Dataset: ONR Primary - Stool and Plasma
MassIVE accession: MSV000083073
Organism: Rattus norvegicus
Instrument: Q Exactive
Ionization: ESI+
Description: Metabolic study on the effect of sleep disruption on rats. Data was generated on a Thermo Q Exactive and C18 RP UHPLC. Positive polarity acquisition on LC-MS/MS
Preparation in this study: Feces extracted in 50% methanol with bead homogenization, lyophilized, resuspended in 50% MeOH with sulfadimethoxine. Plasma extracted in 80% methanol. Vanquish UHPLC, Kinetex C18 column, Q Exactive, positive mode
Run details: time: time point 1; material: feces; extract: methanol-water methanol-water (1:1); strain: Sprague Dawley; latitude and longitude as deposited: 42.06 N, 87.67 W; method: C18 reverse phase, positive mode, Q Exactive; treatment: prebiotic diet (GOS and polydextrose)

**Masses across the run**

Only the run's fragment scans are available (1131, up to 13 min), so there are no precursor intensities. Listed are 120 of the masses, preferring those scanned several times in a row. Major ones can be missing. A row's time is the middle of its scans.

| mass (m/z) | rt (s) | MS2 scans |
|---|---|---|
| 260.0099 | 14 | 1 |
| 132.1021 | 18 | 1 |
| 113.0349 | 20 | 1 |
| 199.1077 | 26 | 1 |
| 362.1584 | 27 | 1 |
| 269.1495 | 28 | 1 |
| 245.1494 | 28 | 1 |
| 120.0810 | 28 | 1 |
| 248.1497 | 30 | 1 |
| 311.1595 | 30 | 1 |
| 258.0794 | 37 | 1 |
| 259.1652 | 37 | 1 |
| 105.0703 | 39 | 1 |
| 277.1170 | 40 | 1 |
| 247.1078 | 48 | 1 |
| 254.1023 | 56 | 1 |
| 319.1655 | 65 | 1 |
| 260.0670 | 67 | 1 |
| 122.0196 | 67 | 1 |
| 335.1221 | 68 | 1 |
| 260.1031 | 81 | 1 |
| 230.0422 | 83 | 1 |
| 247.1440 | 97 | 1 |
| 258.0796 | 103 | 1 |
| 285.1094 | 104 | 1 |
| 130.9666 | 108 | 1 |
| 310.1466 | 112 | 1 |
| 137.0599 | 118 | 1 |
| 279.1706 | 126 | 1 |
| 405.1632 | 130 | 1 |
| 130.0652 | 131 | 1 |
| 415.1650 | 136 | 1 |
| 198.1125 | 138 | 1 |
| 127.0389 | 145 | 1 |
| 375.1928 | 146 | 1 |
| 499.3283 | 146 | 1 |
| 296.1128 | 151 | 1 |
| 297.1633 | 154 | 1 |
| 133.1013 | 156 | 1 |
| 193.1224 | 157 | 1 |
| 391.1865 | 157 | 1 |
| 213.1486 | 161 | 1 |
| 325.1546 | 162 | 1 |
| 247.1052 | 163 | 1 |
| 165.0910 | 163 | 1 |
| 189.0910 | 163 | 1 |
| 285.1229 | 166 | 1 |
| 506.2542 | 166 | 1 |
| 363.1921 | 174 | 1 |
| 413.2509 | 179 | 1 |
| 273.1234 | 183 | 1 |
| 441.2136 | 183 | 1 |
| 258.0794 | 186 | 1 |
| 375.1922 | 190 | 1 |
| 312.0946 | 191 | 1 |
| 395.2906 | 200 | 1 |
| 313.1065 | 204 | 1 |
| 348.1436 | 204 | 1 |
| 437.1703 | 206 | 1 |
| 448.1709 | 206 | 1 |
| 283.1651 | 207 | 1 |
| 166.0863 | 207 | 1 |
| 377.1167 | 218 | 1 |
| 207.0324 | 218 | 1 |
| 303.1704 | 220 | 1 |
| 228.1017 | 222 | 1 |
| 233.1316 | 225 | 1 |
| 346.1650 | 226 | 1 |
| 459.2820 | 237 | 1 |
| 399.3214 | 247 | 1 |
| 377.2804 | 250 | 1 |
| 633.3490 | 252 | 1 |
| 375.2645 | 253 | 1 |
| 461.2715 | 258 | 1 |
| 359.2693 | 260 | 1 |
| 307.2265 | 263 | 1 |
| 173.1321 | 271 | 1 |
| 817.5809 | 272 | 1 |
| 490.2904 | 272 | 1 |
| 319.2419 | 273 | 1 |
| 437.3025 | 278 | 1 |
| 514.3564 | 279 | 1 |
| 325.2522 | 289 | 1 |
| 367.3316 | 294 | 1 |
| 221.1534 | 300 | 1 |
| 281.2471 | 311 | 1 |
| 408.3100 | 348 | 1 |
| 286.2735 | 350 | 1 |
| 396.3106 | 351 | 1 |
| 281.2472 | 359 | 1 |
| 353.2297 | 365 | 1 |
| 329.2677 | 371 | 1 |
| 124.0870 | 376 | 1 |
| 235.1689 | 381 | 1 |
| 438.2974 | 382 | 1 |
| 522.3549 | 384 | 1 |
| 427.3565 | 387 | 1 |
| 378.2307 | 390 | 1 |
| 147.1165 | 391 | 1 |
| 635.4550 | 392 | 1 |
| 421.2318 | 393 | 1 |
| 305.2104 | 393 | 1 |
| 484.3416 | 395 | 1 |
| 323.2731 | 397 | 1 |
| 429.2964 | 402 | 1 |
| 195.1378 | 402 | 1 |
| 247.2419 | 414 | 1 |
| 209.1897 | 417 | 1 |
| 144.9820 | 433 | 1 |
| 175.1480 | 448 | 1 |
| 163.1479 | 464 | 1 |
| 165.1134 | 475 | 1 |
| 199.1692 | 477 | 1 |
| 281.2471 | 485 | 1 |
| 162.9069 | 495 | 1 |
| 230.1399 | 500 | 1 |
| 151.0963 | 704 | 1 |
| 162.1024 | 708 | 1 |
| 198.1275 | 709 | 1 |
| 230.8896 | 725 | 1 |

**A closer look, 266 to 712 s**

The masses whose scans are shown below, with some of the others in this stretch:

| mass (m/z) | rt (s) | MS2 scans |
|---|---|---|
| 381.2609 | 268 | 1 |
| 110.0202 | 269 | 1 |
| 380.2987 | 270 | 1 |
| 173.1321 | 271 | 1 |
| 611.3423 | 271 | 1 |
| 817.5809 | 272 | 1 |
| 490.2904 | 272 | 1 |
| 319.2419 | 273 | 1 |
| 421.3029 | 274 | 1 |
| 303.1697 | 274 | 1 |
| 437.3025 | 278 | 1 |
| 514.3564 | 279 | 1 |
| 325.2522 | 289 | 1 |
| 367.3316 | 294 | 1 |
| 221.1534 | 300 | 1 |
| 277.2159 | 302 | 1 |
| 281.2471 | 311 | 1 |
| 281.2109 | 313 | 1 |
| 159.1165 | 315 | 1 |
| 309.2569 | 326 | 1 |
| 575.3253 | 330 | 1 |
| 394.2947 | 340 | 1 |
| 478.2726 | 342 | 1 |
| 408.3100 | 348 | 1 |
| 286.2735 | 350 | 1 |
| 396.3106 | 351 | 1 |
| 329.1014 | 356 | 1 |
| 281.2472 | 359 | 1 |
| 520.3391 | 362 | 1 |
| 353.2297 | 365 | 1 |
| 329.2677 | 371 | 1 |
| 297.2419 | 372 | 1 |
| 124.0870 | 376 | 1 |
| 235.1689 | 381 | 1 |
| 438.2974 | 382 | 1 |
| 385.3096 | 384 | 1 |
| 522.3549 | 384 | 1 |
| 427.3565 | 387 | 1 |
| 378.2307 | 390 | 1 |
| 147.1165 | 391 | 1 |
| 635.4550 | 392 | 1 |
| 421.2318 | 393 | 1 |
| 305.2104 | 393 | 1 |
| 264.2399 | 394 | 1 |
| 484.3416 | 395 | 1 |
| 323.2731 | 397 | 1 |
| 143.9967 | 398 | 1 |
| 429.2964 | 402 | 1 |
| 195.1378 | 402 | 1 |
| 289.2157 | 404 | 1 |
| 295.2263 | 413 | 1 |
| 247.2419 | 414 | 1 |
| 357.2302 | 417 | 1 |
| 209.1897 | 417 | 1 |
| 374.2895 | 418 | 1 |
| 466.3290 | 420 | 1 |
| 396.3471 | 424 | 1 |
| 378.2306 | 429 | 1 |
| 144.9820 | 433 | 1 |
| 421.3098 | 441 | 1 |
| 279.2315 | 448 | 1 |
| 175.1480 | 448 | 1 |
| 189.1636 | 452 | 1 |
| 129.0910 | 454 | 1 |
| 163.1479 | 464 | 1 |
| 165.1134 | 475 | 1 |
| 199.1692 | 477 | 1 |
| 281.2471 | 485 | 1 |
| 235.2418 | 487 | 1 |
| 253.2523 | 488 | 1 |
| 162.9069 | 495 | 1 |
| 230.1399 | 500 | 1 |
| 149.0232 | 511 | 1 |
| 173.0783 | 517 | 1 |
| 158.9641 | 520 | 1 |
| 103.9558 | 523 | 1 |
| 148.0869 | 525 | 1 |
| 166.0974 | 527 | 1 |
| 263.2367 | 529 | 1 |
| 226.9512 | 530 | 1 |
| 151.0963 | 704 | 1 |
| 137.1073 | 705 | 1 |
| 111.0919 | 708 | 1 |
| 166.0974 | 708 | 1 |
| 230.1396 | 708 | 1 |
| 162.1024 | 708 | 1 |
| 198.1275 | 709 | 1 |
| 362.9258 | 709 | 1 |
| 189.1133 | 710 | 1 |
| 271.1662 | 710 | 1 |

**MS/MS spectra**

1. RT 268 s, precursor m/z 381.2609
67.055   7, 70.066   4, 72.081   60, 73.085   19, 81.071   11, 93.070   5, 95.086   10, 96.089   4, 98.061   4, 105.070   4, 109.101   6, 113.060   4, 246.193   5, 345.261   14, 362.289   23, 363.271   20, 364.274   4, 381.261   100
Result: Low-mass fragments fit 113.060 C6H9O2+, 109.101 C8H13+, 105.070 C8H9+, 98.061 C5H8NO+, 95.086 C7H11+, 93.070 C7H9+, 81.071 C6H9+, 72.081 C4H10N+, 70.066 C4H8N+, 67.055 C5H7+.

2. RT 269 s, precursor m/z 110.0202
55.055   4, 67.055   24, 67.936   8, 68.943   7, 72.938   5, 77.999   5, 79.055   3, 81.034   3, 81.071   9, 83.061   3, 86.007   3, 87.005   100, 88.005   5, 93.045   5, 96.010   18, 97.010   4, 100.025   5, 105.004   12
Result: Likely inorganic or metal-containing ion. A better scan would help confirm this. Confidence 0.90.

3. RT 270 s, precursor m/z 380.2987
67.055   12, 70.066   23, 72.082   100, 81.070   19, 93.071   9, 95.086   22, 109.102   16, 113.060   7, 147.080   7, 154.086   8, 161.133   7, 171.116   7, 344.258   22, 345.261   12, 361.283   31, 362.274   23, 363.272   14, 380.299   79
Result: Low-mass fragments fit 161.133 C12H17+, 154.086 C8H12NO2+, 113.060 C6H9O2+, 109.102 C8H13+, 95.086 C7H11+, 93.071 C7H9+, 81.070 C6H9+, 72.082 C4H10N+, 70.066 C4H8N+, 67.055 C5H7+. Often a marker: 70.066 (proline immonium); isomers are possible.

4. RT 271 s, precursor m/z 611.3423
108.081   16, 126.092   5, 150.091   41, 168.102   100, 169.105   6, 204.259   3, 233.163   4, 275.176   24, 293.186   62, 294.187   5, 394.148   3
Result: Ion formula probably C33H47N4O7+. A better scan would help confirm this. Confidence 0.82.
Peaks: 108.081 = C7H10N+; 126.092 = C7H12NO+; 150.091 = C9H12NO+; 168.102 = C9H14NO2+; 275.176 = C16H23N2O2+; 293.186 = C16H25N2O3+

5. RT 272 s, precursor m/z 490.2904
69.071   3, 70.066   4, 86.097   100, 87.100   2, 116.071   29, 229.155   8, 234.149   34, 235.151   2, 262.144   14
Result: Ion formula probably C26H40N3O6+. Confidence 0.86. Likely class: Carboxylic acids and derivatives.
Peaks: 86.097 = C5H12N+; 116.071 = C5H10NO2+; 229.155 = C11H21N2O3+; 234.149 = C14H20NO2+; 262.144 = C15H20NO3+

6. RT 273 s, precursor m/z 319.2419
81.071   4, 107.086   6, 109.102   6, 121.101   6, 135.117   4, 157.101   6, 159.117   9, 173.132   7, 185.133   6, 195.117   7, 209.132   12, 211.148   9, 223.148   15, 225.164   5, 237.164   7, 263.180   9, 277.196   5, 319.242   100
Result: Ion formula probably C24H31+. Confidence 0.77.
Peaks: 81.071 = C6H9+; 107.086 = C8H11+; 109.102 = C8H13+; 121.101 = C9H13+; 135.117 = C10H15+; 157.101 = C12H13+; 159.117 = C12H15+; 173.132 = C13H17+; 185.133 = C14H17+; 195.117 = C15H15+; 209.132 = C16H17+; 211.148 = C16H19+; 223.148 = C17H19+ (C7H12 lost); 225.164 = C17H21+ (C7H10 lost); 237.164 = C18H21+ (C6H10 lost); 263.180 = C20H23+ (C4H8 lost); 277.196 = C21H25+ (C3H6 lost); 319.242 = precursor

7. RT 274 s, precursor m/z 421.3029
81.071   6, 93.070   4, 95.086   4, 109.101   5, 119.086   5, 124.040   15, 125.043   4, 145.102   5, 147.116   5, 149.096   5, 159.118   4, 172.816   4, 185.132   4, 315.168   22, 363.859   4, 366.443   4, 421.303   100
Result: C22H42N2NaO4+; most likely C22H42N2O4 as [M+Na]+. No structure assigned. This ion alone may not settle the call. Confidence 0.86.
Peaks: 81.071 = C6H9+; 93.070 = C7H9+; 95.086 = C7H11+; 109.101 = C8H13+; 119.086 = C9H11+; 124.040 = C6H6NO2+; 145.102 = C11H13+; 147.116 = C11H15+; 149.096 = C10H13O+; 159.118 = C12H15+; 185.132 = C14H17+; 421.303 = precursor

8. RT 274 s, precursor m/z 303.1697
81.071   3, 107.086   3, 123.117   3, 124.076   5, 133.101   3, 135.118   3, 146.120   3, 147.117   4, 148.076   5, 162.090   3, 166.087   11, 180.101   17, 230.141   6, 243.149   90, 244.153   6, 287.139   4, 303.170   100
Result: [M+H]+ of C17H22N2O3; a weak lead is CCC1=C(C)C(=O)NC1=Cc1[nH]c(C)c(CCC(=O)O)c1C or something close to it. Confidence 0.51. Likely class: Tetrapyrroles and derivatives.
Structure candidates for C17H22N2O3 [M+H]+, most likely first: CCC1=C(C)C(=O)NC1=Cc1[nH]c(C)c(CCC(=O)O)c1C 0.29; CCC1=C(CC)C(=Cc2[nH]cc(CCC(=O)O)c2C)NC1=O 0.05; CCC1=C(C)C(=O)NC1=Cc1cc(C)c(CCCC(=O)O)[nH]1 0.04; none of these 0.62
Peaks: 124.076 = C7H10NO+; 147.117 = C11H15+; 148.076 = C9H10NO+; 166.087 = C9H12NO2+; 180.101 = C10H14NO2+; 243.149 = C15H19N2O+ (C2H4O2 lost); 287.139 = C16H19N2O3+ (CH4 lost); 303.170 = precursor

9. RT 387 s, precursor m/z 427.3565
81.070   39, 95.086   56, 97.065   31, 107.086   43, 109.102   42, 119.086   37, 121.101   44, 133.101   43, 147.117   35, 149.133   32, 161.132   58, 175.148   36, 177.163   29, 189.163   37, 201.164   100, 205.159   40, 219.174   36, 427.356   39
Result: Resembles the [M+H]+ spectrum of a known compound (CC(=CCCC(C)C1CCC2(C)C3=CCC4C(C)(C)C(=O)CCC4(C)C3CCC12C)C(=O)O, m/z 455.3520); the precursor differs by -CO. Ion C29H47O2+, neutral C29H46O2. The link is tentative.
Peaks: 81.070 = C6H9+; 95.086 = C7H11+; 107.086 = C8H11+; 109.102 = C8H13+; 119.086 = C9H11+; 121.101 = C9H13+; 133.101 = C10H13+; 147.117 = C11H15+; 149.133 = C11H17+; 161.132 = C12H17+; 175.148 = C13H19+; 177.163 = C13H21+; 189.163 = C14H21+; 201.164 = C15H21+; 205.159 = C14H21O+; 219.174 = C15H23O+; 427.356 = precursor

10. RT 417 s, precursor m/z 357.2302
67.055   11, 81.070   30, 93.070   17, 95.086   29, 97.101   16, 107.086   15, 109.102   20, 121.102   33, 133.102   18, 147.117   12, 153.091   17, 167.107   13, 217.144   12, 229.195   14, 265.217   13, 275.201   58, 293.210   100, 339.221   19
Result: Losses from the precursor: H2O to 339.221. Low-mass fragments fit 167.107 C10H15O2+, 147.117 C11H15+, 133.102 C10H13+, 121.102 C9H13+, 109.102 C8H13+, 107.086 C8H11+, 97.101 C7H13+, 95.086 C7H11+, 93.070 C7H9+, 81.070 C6H9+.

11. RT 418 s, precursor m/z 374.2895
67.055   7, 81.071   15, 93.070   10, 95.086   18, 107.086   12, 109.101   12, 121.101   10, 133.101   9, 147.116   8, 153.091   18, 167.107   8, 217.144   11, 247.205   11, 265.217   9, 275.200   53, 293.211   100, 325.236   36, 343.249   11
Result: C20H40NO5+; most likely C20H36O5 as [M+NH4]+. No structure assigned. Confidence 0.96.
Peaks: 67.055 = C5H7+; 81.071 = C6H9+; 93.070 = C7H9+; 95.086 = C7H11+; 107.086 = C8H11+; 109.101 = C8H13+; 121.101 = C9H13+; 133.101 = C10H13+; 147.116 = C11H15+; 153.091 = C9H13O2+; 167.107 = C10H15O2+; 217.144 = C11H21O4+; 265.217 = C17H29O2+; 293.211 = C18H29O3+; 343.249 = C19H35O5+ (CH5N lost)

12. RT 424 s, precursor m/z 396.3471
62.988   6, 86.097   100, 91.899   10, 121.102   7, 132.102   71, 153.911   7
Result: C24H46NO3+; most likely C24H45NO3 as [M+H]+. No structure assigned. Confidence 0.95. Likely class: Carboxylic acids and derivatives.
Peaks: 86.097 = C5H12N+; 121.102 = C9H13+; 132.102 = C6H14NO2+

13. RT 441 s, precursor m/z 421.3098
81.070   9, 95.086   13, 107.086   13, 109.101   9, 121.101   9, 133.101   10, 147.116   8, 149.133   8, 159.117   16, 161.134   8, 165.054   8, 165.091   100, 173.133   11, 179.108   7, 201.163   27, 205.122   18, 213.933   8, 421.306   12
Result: Ion formula C29H41O2+; adduct and structure open. Confidence 0.92.
Structure candidates, most likely first: CC(C)=CCCC(C)=CC=CC(C)=CC=CC1(C)CCc2c(C)c(O)c(C)c(C)c2O1 as [M+H]+ 0.19; COc1cc(C)c(OC)c(CC=C(C)CC(O)C=C(C)CCC=C(C)C(O)CC=C(C)C)c1 as [M+H-2H2O]+ (in silico) 0.08; none of these 0.73
Peaks: 81.070 = C6H9+; 95.086 = C7H11+; 107.086 = C8H11+; 109.101 = C8H13+; 121.101 = C9H13+; 133.101 = C10H13+; 149.133 = C11H17+; 159.117 = C12H15+; 161.134 = C12H17+; 165.091 = C10H13O2+; 173.133 = C13H17+; 179.108 = C11H15O2+; 205.122 = C13H17O2+

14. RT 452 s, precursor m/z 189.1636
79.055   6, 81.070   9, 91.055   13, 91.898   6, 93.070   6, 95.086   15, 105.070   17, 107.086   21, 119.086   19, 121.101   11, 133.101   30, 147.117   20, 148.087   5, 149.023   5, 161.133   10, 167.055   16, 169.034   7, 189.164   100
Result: Ion formula C14H21+; adduct and structure open. Confidence 0.95.
Peaks: 79.055 = C6H7+; 81.070 = C6H9+; 91.055 = C7H7+ (C7H14 lost); 93.070 = C7H9+ (C7H12 lost); 95.086 = C7H11+ (C7H10 lost); 105.070 = C8H9+ (C6H12 lost); 107.086 = C8H11+ (C6H10 lost); 119.086 = C9H11+ (C5H10 lost); 121.101 = C9H13+ (C5H8 lost); 133.101 = C10H13+ (C4H8 lost); 147.117 = C11H15+ (C3H6 lost); 161.133 = C12H17+ (C2H4 lost); 189.164 = precursor

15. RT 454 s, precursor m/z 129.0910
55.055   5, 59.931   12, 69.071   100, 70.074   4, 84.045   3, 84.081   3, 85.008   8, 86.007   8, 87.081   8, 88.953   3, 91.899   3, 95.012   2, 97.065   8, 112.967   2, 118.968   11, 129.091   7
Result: Ion formula C7H13O2+; adduct and structure open. Confidence 1.00.
Structure candidates for C7H12O2 [M+H]+, most likely first: Methyl (Z)-3-hexenoate, CCC=CCC(=O)OC 0.22; none of these 0.78
Peaks: 55.055 = C4H7+ (C3H6O2 lost); 69.071 = C5H9+ (C2H4O2 lost); 87.081 = C5H11O+ (C2H2O lost); 97.065 = C6H9O+ (CH4O lost); 129.091 = precursor

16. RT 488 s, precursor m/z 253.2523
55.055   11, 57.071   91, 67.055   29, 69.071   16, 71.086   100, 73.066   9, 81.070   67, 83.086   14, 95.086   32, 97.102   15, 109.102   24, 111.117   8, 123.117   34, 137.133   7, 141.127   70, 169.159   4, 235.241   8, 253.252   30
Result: Ion formula C17H33O+; adduct and structure open. Confidence 1.00. Likely class: Fatty Acyls.
Peaks: 55.055 = C4H7+; 57.071 = C4H9+; 67.055 = C5H7+; 69.071 = C5H9+; 71.086 = C5H11+; 73.066 = C4H9O+; 81.070 = C6H9+; 83.086 = C6H11+; 95.086 = C7H11+; 97.102 = C7H13+; 109.102 = C8H13+; 111.117 = C8H15+; 123.117 = C9H15+; 137.133 = C10H17+; 141.127 = C9H17O+; 169.159 = C11H21O+ (C6H12 lost); 253.252 = precursor

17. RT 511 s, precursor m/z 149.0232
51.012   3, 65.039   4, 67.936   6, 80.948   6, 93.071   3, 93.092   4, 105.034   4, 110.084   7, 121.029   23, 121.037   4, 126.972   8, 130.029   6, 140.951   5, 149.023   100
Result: Ion formula C8H5O3+; adduct and structure open.

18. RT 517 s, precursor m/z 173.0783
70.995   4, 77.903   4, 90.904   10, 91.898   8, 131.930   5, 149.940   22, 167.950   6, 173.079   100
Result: Ion formula probably C6H14NaO4+.

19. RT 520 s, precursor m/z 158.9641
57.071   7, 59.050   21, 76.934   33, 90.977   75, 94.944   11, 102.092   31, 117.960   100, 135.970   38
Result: Likely salt cluster ion. Confidence 0.80.

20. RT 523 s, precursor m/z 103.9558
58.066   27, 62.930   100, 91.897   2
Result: Likely inorganic or metal-containing ion. A better scan would help confirm this. Confidence 0.77.

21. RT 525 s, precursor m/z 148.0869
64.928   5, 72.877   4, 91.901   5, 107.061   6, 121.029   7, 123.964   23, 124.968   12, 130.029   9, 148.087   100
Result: Ion formula probably C8H10N3+.

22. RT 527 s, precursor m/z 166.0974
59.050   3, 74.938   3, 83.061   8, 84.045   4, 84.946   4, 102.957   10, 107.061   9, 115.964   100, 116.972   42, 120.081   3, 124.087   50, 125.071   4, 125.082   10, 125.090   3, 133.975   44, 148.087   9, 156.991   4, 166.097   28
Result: Ion formula C8H12N3O+; adduct and structure open. A better scan would help confirm this. Much of the strong signal is not assigned to this ion.

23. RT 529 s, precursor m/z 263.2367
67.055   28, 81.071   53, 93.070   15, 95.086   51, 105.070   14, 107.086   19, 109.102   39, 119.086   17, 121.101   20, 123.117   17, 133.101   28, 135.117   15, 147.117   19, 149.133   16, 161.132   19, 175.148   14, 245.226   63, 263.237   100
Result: Ion formula C18H31O+; adduct and structure open. Confidence 1.00. Likely class: Fatty Acyls.
Peaks: 67.055 = C5H7+; 81.071 = C6H9+; 93.070 = C7H9+; 95.086 = C7H11+; 105.070 = C8H9+; 107.086 = C8H11+; 109.102 = C8H13+; 119.086 = C9H11+; 121.101 = C9H13+; 123.117 = C9H15+; 133.101 = C10H13+; 135.117 = C10H15+; 147.117 = C11H15+; 149.133 = C11H17+; 161.132 = C12H17+; 175.148 = C13H19+ (C5H12O lost); 245.226 = C18H29+ (H2O lost); 263.237 = precursor

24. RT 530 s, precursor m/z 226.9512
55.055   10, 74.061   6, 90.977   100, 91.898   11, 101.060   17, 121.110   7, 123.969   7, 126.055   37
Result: Likely salt cluster ion. Confidence 0.97.

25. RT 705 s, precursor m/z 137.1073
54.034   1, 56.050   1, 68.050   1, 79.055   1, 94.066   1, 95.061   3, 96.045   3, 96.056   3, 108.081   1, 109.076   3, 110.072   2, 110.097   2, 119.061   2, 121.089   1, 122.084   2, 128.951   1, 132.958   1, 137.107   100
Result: Ion formula C8H13N2+; adduct and structure open. Confidence 1.00.
Structure candidates for C8H12N2 [M+H]+, most likely first: 2-Isopropyl-5-methylpyrazine, Cc1cnc(C(C)C)cn1 0.15; N,n-dimethyl-1,4-phenylenediamine, CN(C)c1ccc(N)cc1 0.06; 2-ethyl-3,5-dimethylpyrazine, CCc1ncc(C)nc1C 0.04; 2,3,5,6-Tetramethylpyrazine, Cc1nc(C)c(C)nc1C 0.04; none of these 0.71
Peaks: 54.034 = C3H4N+ (C5H9N lost); 56.050 = C3H6N+ (C5H7N lost); 68.050 = C4H6N+ (C4H7N lost); 79.055 = C6H7+ (C2H6N2 lost); 94.066 = C6H8N+ (C2H5N lost); 95.061 = C5H7N2+ (C3H6 lost); 108.081 = C7H10N+ (CH3N lost); 109.076 = C6H9N2+ (C2H4 lost); 110.097 = C7H12N+ (HCN lost); 121.089 = C8H11N+•; 122.084 = C7H10N2+•; 137.107 = precursor

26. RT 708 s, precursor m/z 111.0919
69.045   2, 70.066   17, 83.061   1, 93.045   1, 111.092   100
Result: Ion formula C6H11N2+; adduct and structure open. Confidence 1.00.
Peaks: 69.045 = C3H5N2+ (C3H6 lost); 70.066 = C4H8N+ (C2H3N lost); 83.061 = C4H7N2+ (C2H4 lost); 111.092 = precursor

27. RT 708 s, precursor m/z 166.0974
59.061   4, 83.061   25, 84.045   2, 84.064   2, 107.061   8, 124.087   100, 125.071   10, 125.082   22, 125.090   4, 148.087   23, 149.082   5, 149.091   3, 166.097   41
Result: Ion formula C8H12N3O+; adduct and structure open. Confidence 0.99.
Peaks: 83.061 = C4H7N2+ (C4H5NO lost); 107.061 = C6H7N2+ (C2H5NO lost); 124.087 = C6H10N3+ (C2H2O lost); 125.071 = C6H9N2O+ (C2H3N lost); 148.087 = C8H10N3+ (H2O lost); 166.097 = precursor

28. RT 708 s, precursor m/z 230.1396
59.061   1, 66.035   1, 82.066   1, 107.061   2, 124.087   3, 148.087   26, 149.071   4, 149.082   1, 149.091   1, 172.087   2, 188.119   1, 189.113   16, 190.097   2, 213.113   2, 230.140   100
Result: Ion formula C12H16N5+; adduct and structure open. Confidence 1.00. Likely class: Diazines.
Peaks: 82.066 = C5H8N+; 107.061 = C6H7N2+; 124.087 = C6H10N3+; 148.087 = C8H10N3+ (C4H6N2 lost); 172.087 = C10H10N3+ (C2H6N2 lost); 189.113 = C10H13N4+ (C2H3N lost); 213.113 = C12H13N4+ (NH3 lost); 230.140 = precursor

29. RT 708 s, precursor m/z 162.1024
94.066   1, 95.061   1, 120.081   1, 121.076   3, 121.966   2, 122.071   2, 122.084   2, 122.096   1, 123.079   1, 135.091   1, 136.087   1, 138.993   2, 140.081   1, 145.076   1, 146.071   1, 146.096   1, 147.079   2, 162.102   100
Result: Ion formula C9H12N3+; adduct and structure open. Confidence 1.00.
Peaks: 94.066 = C6H8N+ (C3H4N2 lost); 95.061 = C5H7N2+ (C4H5N lost); 120.081 = C8H10N+ (CH2N2 lost); 121.076 = C7H9N2+ (C2H3N lost); 122.071 = C6H8N3+ (C3H4 lost); 122.084 = C7H10N2+•; 122.096 = C8H12N+ (CN2 lost); 123.079 = C6H9N3+•; 136.087 = C7H10N3+ (C2H2 lost); 145.076 = C9H9N2+ (NH3 lost); 146.071 = C8H8N3+ (CH4 lost); 147.079 = C8H9N3+•; 162.102 = precursor

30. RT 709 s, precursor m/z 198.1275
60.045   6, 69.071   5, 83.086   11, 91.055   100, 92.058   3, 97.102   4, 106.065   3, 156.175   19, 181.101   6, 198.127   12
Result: Ion formula C14H16N+; adduct and structure open. Confidence 1.00.
Peaks: 69.071 = C5H9+; 83.086 = C6H11+; 91.055 = C7H7+; 181.101 = C14H13+ (NH3 lost); 198.127 = precursor

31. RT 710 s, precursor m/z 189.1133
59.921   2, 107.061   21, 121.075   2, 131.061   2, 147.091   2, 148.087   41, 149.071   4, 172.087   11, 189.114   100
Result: Ion formula C10H13N4+; adduct and structure open. Possibly formed in the source. Confidence 0.99.
Peaks: 107.061 = C6H7N2+ (C4H6N2 lost); 131.061 = C8H7N2+ (C2H6N2 lost); 147.091 = C9H11N2+ (CH2N2 lost); 148.087 = C8H10N3+ (C2H3N lost); 172.087 = C10H10N3+ (NH3 lost); 189.114 = precursor

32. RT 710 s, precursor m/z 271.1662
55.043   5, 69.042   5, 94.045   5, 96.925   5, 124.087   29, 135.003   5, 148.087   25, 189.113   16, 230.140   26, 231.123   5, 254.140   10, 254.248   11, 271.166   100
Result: Ion formula C14H19N6+; adduct and structure open. This ion alone may not settle the call. Confidence 0.98.
Peaks: 124.087 = C6H10N3+; 148.087 = C8H10N3+; 189.113 = C10H13N4+ (C4H6N2 lost); 230.140 = C12H16N5+ (C2H3N lost); 254.140 = C14H16N5+ (NH3 lost); 271.166 = precursor

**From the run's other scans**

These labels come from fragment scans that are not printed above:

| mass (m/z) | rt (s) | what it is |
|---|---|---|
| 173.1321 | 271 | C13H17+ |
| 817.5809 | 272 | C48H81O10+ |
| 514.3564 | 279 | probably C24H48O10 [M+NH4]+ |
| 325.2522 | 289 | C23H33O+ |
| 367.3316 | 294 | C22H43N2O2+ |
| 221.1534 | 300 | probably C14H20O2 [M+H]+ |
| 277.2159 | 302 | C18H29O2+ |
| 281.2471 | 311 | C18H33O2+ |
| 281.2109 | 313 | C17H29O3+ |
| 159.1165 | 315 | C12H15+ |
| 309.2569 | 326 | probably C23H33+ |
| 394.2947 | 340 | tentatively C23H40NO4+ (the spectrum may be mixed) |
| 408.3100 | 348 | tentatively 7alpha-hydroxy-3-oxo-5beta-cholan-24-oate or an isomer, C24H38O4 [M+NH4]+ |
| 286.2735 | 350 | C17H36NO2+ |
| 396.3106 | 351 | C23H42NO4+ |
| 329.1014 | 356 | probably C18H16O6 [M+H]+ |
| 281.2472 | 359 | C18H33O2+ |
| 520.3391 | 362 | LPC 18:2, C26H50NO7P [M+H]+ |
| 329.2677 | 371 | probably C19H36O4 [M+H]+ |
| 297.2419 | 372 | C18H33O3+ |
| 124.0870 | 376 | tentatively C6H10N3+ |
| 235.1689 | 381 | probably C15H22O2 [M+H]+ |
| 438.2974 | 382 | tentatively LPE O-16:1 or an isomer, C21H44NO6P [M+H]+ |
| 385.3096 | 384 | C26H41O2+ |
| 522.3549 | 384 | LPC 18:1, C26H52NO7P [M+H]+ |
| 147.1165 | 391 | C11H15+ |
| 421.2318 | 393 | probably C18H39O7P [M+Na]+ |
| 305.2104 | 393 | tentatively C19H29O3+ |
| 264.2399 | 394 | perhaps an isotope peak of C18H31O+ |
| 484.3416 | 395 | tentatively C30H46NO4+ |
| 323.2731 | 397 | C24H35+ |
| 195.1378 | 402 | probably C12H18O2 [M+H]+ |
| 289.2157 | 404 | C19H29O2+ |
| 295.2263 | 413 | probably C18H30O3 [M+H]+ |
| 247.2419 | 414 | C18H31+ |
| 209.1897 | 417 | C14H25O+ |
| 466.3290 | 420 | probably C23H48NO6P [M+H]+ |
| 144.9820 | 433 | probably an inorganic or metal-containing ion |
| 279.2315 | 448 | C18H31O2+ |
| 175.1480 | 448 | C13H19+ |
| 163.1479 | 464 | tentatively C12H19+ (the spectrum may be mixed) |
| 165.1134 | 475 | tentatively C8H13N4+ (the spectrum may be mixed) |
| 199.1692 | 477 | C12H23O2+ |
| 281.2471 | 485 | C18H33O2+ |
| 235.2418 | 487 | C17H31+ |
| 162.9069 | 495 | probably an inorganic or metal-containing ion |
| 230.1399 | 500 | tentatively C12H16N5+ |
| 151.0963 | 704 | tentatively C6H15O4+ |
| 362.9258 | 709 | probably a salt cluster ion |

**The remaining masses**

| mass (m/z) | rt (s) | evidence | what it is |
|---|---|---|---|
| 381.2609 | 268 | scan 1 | unknown |
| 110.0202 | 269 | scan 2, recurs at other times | probably an inorganic or metal-containing ion (perhaps background, or a peak's tail) |
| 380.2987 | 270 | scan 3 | unknown |
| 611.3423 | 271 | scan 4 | tentatively C33H47N4O7+ |
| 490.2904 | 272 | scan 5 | tentatively C26H40N3O6+ |
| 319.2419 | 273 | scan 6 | tentatively C24H31+ |
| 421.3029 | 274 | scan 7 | probably C22H42N2O4 [M+Na]+ |
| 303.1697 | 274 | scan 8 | tentatively CCC1=C(C)C(=O)NC1=Cc1[nH]c(C)c(CCC(=O)O)c1C or an isomer, C17H22N2O3 [M+H]+ |
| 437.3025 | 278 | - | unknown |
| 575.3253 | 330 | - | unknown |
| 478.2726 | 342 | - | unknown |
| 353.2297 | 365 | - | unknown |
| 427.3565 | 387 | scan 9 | probably C29H46O2 [M+H]+ |
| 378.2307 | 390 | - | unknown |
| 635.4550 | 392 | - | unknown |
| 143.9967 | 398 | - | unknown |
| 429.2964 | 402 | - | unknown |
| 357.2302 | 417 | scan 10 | unknown |
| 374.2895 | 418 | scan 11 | probably C20H36O5 [M+NH4]+ |
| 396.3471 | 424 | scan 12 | probably C24H45NO3 [M+H]+ |
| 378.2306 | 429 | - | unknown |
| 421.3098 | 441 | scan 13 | C29H41O2+ |
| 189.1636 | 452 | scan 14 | C14H21+ |
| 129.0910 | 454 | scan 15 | C7H13O2+ |
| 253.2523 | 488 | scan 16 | C17H33O+ |
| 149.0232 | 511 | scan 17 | probably C8H5O3+ |
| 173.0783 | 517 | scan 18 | tentatively C6H14NaO4+ |
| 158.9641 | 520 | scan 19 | probably a salt cluster ion |
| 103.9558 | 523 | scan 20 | probably an inorganic or metal-containing ion |
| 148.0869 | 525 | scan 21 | tentatively C8H10N3+ |
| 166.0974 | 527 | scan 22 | probably C8H12N3O+ (the spectrum may be mixed) |
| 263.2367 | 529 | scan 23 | C18H31O+ |
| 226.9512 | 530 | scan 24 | probably a salt cluster ion |
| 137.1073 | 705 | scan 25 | C8H13N2+ |
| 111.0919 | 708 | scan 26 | C6H11N2+ |
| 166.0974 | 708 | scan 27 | C8H12N3O+ |
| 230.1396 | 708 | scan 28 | C12H16N5+ |
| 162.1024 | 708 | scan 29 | C9H12N3+ |
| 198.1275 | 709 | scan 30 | C14H16N+ |
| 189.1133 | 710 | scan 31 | C10H13N4+ |
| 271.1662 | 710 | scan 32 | probably C14H19N6+ |